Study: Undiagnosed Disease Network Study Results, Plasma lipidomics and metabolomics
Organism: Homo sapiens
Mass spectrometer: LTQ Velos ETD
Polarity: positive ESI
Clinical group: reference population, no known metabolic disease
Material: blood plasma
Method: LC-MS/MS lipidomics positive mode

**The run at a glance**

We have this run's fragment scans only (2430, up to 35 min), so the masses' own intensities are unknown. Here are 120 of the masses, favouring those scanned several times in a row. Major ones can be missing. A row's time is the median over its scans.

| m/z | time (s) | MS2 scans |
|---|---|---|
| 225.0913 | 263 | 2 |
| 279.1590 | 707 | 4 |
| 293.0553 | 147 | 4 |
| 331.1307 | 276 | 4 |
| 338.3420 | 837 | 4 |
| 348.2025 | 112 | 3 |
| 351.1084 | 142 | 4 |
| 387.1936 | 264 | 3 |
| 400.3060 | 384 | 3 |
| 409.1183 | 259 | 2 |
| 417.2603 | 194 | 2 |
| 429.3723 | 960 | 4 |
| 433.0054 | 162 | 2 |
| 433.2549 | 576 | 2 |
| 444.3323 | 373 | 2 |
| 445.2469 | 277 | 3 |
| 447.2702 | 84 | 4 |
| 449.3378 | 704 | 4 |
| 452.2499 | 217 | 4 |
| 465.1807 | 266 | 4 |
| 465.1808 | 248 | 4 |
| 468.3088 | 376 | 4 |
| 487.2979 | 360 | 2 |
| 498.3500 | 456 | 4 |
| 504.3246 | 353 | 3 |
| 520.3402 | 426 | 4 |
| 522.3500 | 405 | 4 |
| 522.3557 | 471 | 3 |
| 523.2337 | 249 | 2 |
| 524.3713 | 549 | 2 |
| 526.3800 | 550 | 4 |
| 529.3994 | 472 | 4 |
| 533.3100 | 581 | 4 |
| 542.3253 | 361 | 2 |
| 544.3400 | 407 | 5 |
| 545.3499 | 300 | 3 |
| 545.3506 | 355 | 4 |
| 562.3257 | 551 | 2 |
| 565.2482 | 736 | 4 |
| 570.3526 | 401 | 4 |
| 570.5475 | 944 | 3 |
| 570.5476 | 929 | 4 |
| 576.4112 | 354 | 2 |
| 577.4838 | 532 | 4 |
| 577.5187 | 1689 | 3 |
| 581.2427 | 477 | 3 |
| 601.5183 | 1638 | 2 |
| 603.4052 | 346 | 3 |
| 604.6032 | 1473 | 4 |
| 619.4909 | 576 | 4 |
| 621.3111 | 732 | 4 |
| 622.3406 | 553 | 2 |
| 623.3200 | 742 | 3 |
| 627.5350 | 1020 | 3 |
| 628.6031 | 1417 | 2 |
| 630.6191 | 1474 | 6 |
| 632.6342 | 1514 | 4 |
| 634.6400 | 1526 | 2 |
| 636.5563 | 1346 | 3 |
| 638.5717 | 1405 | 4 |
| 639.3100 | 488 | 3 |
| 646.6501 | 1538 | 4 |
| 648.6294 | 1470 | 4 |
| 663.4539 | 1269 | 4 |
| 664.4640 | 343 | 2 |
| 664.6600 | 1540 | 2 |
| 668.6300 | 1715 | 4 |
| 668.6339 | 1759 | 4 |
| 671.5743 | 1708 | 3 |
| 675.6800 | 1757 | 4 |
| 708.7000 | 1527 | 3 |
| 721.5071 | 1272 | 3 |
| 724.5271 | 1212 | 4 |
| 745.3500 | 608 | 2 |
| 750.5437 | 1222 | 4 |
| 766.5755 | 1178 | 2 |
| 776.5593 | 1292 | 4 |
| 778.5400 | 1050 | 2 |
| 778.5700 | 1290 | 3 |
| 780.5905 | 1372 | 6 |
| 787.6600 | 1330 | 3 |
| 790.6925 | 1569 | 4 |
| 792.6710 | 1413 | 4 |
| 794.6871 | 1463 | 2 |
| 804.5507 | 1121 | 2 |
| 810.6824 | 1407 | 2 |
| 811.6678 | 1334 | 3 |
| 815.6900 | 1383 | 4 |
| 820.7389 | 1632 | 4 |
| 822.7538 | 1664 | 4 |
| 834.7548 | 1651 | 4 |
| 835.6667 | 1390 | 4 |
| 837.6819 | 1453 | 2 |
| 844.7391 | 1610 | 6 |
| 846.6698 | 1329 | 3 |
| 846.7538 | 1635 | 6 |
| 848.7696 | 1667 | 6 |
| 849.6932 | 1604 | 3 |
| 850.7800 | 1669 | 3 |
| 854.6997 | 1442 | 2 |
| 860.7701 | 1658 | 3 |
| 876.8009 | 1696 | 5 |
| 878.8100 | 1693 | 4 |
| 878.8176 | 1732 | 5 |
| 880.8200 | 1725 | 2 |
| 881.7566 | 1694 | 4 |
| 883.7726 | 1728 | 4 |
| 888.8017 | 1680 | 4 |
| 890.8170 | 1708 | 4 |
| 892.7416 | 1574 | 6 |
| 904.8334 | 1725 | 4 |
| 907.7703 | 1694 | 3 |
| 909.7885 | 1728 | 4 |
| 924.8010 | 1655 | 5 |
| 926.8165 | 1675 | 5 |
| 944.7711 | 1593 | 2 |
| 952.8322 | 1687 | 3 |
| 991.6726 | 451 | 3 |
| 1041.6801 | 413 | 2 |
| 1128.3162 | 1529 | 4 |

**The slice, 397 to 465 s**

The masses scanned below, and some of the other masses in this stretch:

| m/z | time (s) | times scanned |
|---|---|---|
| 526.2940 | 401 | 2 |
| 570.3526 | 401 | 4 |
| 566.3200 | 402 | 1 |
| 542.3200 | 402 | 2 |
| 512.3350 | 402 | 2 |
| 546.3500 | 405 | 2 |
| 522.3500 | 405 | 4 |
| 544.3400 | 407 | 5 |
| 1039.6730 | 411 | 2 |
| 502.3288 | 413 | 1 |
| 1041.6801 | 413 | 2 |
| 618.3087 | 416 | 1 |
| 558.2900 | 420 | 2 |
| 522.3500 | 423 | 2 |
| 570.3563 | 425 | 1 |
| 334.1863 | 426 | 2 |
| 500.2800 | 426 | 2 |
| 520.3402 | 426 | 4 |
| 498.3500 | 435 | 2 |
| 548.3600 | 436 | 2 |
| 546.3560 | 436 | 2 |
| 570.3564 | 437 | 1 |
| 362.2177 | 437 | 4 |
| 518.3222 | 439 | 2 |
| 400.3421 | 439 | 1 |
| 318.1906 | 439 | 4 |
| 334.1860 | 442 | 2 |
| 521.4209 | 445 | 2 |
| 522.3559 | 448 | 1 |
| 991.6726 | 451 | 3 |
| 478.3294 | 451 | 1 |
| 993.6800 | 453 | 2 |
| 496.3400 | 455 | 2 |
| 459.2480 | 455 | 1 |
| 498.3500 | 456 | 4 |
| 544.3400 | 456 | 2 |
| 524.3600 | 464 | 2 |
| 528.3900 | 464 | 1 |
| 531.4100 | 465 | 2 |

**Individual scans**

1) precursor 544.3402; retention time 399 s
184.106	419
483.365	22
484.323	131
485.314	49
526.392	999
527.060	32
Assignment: Composition C28H51NO7P+; not identified further. This scan alone may not settle the call. Much of the strong signal is not assigned to this ion.

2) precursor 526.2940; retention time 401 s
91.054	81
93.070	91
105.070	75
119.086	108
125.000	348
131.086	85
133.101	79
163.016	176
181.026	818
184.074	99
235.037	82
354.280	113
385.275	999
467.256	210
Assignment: Composition C27H45NO7P+; not identified further. (p = 1.00). Class: Glycerophospholipids.
Assigned peaks: 467.256 C25H40O6P+ | 385.275 C25H37O3+ | 354.280 C24H36NO+ | 235.037 C8H12O6P+ | 184.074 C5H15NO4P+ | 181.026 C5H10O5P+ | 163.016 C5H8O4P+ | 133.101 C10H13+ | 131.086 C10H11+ | 125.000 C2H6O4P+ | 119.086 C9H11+ | 105.070 C8H9+ | 93.070 C7H9+ | 91.054 C7H7+

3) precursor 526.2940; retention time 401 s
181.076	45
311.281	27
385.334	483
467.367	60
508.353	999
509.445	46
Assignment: Composition C27H45NO7P+; not identified further. This scan alone may not settle the call.

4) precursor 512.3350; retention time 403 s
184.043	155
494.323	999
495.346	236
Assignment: Tentative composition C24H51NO8P+. This ion alone may not settle the call. (p = 0.59).
Assigned peaks: 494.323 C24H49NO7P+

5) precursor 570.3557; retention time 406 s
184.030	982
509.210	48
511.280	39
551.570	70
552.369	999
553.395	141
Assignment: Composition C30H53NO7P+; not identified further. This scan alone may not settle the call. Much of the strong signal is not assigned to this ion.

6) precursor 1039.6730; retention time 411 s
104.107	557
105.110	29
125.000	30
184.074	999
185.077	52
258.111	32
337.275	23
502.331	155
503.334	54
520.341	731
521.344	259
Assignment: Tentative composition C52H101N2O14P2+. (p = 0.84). Class: Glycerophospholipids.
Assigned peaks: 184.074 C5H15NO4P+ | 104.107 C5H14NO+

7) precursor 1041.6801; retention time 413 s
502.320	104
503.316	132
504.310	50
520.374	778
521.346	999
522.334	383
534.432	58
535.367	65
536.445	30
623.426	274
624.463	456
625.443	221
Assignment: Tentative composition C52H101N2O14P2+. The selected precursor is its M+2 isotope peak.

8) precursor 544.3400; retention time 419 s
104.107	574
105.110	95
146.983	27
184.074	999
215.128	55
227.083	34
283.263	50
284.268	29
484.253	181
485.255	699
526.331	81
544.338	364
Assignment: Probably LPC 20:4, C28H50NO7P, as [M+H]+. (p = 0.75).
Assigned peaks: 544.338 precursor | 526.331 C28H49NO6P+ | 283.263 C18H35O2+ | 215.128 C11H19O4+ | 184.074 C5H15NO4P+ | 104.107 C5H14NO+

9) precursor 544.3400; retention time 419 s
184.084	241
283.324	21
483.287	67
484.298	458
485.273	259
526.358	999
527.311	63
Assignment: Tentative composition C28H51NO7P+. This scan alone may not settle the call. Much of the strong signal is not assigned to this ion.

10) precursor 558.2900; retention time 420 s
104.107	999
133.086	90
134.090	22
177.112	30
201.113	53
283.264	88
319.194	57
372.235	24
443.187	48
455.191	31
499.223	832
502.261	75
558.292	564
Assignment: Small ions: 133.086 C6H13O3+, 104.107 C5H14NO+.

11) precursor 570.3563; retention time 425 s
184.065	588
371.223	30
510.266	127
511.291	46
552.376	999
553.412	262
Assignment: Tentative composition C30H53NO7P+. This scan alone may not settle the call. Much of the strong signal is not assigned to this ion.

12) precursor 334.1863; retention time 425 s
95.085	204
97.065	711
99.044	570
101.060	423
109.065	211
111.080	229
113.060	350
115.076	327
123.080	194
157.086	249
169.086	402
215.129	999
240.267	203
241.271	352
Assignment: C15H28NO7+; most likely C15H24O7 as [M+NH4]+. No structure assigned. This scan alone may not settle the call. (p = 0.73).
Assigned peaks: 215.129 C11H19O4+ | 169.086 C9H13O3+ | 157.086 C8H13O3+ | 123.080 C8H11O+ | 115.076 C6H11O2+ | 113.060 C6H9O2+ | 111.080 C7H11O+ | 109.065 C7H9O+ | 101.060 C5H9O2+ | 99.044 C5H7O2+ | 97.065 C6H9O+ | 95.085 C7H11+

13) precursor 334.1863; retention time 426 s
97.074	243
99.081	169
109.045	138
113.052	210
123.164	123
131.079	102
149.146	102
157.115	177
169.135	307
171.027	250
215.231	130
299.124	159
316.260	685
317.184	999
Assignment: Composition C15H28NO7+; not identified further. This scan alone may not settle the call.

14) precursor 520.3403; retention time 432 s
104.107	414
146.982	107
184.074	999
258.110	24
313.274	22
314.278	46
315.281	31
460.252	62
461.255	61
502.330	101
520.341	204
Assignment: A weak lead: LPC 18:2, C26H50NO7P, [M+H]+. (p = 0.53).
Assigned peaks: 520.341 precursor | 502.330 C26H49NO6P+ | 184.074 C5H15NO4P+ | 104.107 C5H14NO+

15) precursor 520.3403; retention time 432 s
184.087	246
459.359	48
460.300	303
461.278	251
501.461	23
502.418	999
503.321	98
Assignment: Composition C26H51NO7P+; not identified further. This scan alone may not settle the call. Much of the strong signal is not assigned to this ion.

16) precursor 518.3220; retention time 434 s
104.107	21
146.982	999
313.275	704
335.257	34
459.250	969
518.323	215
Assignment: A weak lead: LPC 16:0, C24H50NO7P, [M+Na]+. (p = 0.64).
Assigned peaks: 518.323 precursor | 459.250 C21H41NaO7P+ | 313.275 C19H37O3+ | 146.982 C2H5NaO4P+

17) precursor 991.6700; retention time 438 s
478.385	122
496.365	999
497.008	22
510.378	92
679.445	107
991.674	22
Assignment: Tentative composition C48H101N2O14P2+. This scan alone may not settle the call. (p = 0.75).
Assigned peaks: 991.674 precursor | 679.445 C30H69N2O10P2+ | 510.378 C29H52NO6+ | 496.365 C28H50NO6+

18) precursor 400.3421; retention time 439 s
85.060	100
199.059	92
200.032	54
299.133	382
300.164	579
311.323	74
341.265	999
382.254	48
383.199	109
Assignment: Composition C23H46NO4+; not identified further.

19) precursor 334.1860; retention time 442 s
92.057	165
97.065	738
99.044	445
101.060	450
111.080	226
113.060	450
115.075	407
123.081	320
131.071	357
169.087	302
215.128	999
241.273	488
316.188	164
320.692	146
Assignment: C15H28NO7+; most likely C15H24O7 as [M+NH4]+. No structure assigned. This scan alone may not settle the call. (p = 0.75).
Assigned peaks: 215.128 C11H19O4+ | 169.087 C9H13O3+ | 131.071 C6H11O3+ | 123.081 C8H11O+ | 115.075 C6H11O2+ | 113.060 C6H9O2+ | 111.080 C7H11O+ | 101.060 C5H9O2+ | 99.044 C5H7O2+ | 97.065 C6H9O+

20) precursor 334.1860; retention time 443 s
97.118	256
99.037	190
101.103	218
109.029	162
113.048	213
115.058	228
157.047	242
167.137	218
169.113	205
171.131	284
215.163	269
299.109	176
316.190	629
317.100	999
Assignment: Composition C15H28NO7+; not identified further. This scan alone may not settle the call.

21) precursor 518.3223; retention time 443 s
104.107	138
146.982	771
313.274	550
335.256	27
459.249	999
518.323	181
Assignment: A weak lead: LPC 16:0, C24H50NO7P, [M+Na]+. (p = 0.64).
Assigned peaks: 518.323 precursor | 459.249 C21H41NaO7P+ | 313.274 C19H37O3+ | 146.982 C2H5NaO4P+ | 104.107 C5H14NO+

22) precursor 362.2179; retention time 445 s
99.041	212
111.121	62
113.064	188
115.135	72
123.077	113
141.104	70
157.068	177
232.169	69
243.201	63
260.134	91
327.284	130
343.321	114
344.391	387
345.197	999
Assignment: Composition C17H32NO7+; not identified further. This scan alone may not settle the call.

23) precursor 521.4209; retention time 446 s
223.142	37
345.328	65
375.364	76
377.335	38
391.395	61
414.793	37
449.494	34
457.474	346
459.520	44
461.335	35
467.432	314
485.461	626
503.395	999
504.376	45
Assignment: Tentative composition C32H57O5+. This scan alone may not settle the call. Much of the strong signal is not assigned to this ion.

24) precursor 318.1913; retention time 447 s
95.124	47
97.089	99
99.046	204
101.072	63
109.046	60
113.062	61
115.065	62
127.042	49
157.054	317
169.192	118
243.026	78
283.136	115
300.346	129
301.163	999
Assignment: Composition C15H28NO6+; not identified further. This scan alone may not settle the call.

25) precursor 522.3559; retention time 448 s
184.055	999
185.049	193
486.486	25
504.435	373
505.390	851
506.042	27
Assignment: Tentative composition C26H53NO7P+. This scan alone may not settle the call. Much of the strong signal is not assigned to this ion.

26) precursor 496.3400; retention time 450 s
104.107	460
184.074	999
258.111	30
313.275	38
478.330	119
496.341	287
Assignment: LPC 16:0, C24H50NO7P, [M+H]+; lysophosphatidylcholine by its class-specific fragments.
Assigned peaks: 496.341 precursor | 478.330 C24H49NO6P+ | 184.074 C5H15NO4P+ | 104.107 C5H14NO+

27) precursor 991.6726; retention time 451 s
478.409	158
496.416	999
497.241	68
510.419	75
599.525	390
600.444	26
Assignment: Appears at about the same time as scan 26, and together they fit one molecule, C24H50NO7P, as [M+H]+ there and [2M+H]+ here. The ion is then C48H101N2O14P2+.
Assigned peaks: 599.525 C36H71O6+ | 510.419 C27H62NO3P2+ | 496.416 C33H54NO2+ | 478.409 C26H56NO6+

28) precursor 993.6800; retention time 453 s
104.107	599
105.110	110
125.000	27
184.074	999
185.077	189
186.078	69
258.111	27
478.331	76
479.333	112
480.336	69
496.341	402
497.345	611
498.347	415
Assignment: Tentative composition C48H101N2O14P2+. The selected precursor is its M+2 isotope peak. (p = 0.71)

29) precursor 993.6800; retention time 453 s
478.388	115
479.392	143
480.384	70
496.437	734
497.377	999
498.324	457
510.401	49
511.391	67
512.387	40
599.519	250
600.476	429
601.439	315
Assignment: Tentative composition C48H101N2O14P2+. The selected precursor is its M+2 isotope peak. (p = 0.85)

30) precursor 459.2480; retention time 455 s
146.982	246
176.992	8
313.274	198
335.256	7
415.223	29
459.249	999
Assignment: [M+Na]+ of C21H41O7P; a weak lead is C=COP(=O)(O)OCC(O)COC(=O)CCCCCCCCCCCCCCC or something close to it. (p = 0.51). Class: Glycerophospholipids.
Assigned peaks: 459.249 precursor | 415.223 C19H37NaO6P+ | 313.274 C19H37O3+ | 146.982 C2H5NaO4P+
Chance of each structure for C21H41O7P [M+Na]+: 0.25 C=COP(=O)(O)OCC(O)COC(=O)CCCCCCCCCCCCCCC | 0.10 CCCCCCCCCCCCCCCC(=O)OCC(O)COP1(=O)OCCO1 (in silico) | 0.65 not listed

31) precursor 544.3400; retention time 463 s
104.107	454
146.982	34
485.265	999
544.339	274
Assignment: Probably LPC 18:1, C26H52NO7P, as [M+Na]+. This ion alone may not settle the call. (p = 0.83).
Assigned peaks: 544.339 precursor | 485.265 C23H43NaO7P+ | 104.107 C5H14NO+

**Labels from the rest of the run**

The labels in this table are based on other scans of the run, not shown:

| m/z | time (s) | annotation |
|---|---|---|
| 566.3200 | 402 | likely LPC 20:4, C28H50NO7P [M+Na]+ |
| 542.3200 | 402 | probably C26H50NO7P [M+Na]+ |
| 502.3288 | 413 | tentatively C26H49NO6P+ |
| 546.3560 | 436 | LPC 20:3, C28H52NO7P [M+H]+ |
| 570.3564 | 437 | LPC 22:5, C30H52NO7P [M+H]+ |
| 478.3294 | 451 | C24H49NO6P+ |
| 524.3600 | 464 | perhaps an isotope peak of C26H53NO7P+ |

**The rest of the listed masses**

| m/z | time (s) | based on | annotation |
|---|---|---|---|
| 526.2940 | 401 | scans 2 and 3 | C27H45NO7P+ |
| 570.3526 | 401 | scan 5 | probably C30H53NO7P+ (the spectrum may be mixed) |
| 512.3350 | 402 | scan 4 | tentatively C24H51NO8P+ |
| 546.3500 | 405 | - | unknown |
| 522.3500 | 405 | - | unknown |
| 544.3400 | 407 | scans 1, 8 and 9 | likely LPC 20:4, C28H50NO7P [M+H]+ |
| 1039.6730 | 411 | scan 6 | tentatively C52H101N2O14P2+ |
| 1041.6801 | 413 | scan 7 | perhaps an isotope peak of C52H101N2O14P2+ |
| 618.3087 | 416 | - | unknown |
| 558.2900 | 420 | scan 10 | unknown |
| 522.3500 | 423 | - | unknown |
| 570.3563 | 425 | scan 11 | tentatively C30H53NO7P+ (the spectrum may be mixed) |
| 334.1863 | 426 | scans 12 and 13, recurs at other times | probably C15H24O7 [M+NH4]+ (perhaps background, or a peak's tail) |
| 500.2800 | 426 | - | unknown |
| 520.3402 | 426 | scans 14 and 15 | tentatively LPC 18:2, C26H50NO7P [M+H]+ |
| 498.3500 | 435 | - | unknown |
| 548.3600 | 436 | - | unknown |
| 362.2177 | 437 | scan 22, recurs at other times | probably C17H32NO7+ (perhaps background, or a peak's tail) |
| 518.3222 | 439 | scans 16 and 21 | tentatively LPC 16:0, C24H50NO7P [M+Na]+ |
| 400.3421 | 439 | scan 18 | probably C23H46NO4+ |
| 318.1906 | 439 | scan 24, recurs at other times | probably C15H28NO6+ (perhaps background, or a peak's tail) |
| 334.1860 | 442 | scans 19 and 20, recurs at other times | probably C15H24O7 [M+NH4]+ (perhaps background, or a peak's tail) |
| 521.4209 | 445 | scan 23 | tentatively C32H57O5+ (the spectrum may be mixed) |
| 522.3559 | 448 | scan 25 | tentatively C26H53NO7P+ (the spectrum may be mixed) |
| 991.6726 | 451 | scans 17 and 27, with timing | probably [2M+H]+ of the molecule that gives 496.3400 (LPC 16:0) |
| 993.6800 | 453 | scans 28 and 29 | perhaps an isotope peak of C48H101N2O14P2+ |
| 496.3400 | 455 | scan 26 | LPC 16:0, C24H50NO7P [M+H]+ |
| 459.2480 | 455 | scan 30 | tentatively C=COP(=O)(O)OCC(O)COC(=O)CCCCCCCCCCCCCCC or an isomer, C21H41O7P [M+Na]+ |
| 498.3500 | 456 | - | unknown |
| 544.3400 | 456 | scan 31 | likely LPC 18:1, C26H52NO7P [M+Na]+ |
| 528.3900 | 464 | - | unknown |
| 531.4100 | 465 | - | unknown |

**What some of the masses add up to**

- At 455 s, 2 masses probably come from one molecule, LPC 16:0 (C24H50NO7P): 496.3400 [M+H]+ and 991.6726 [2M+H]+.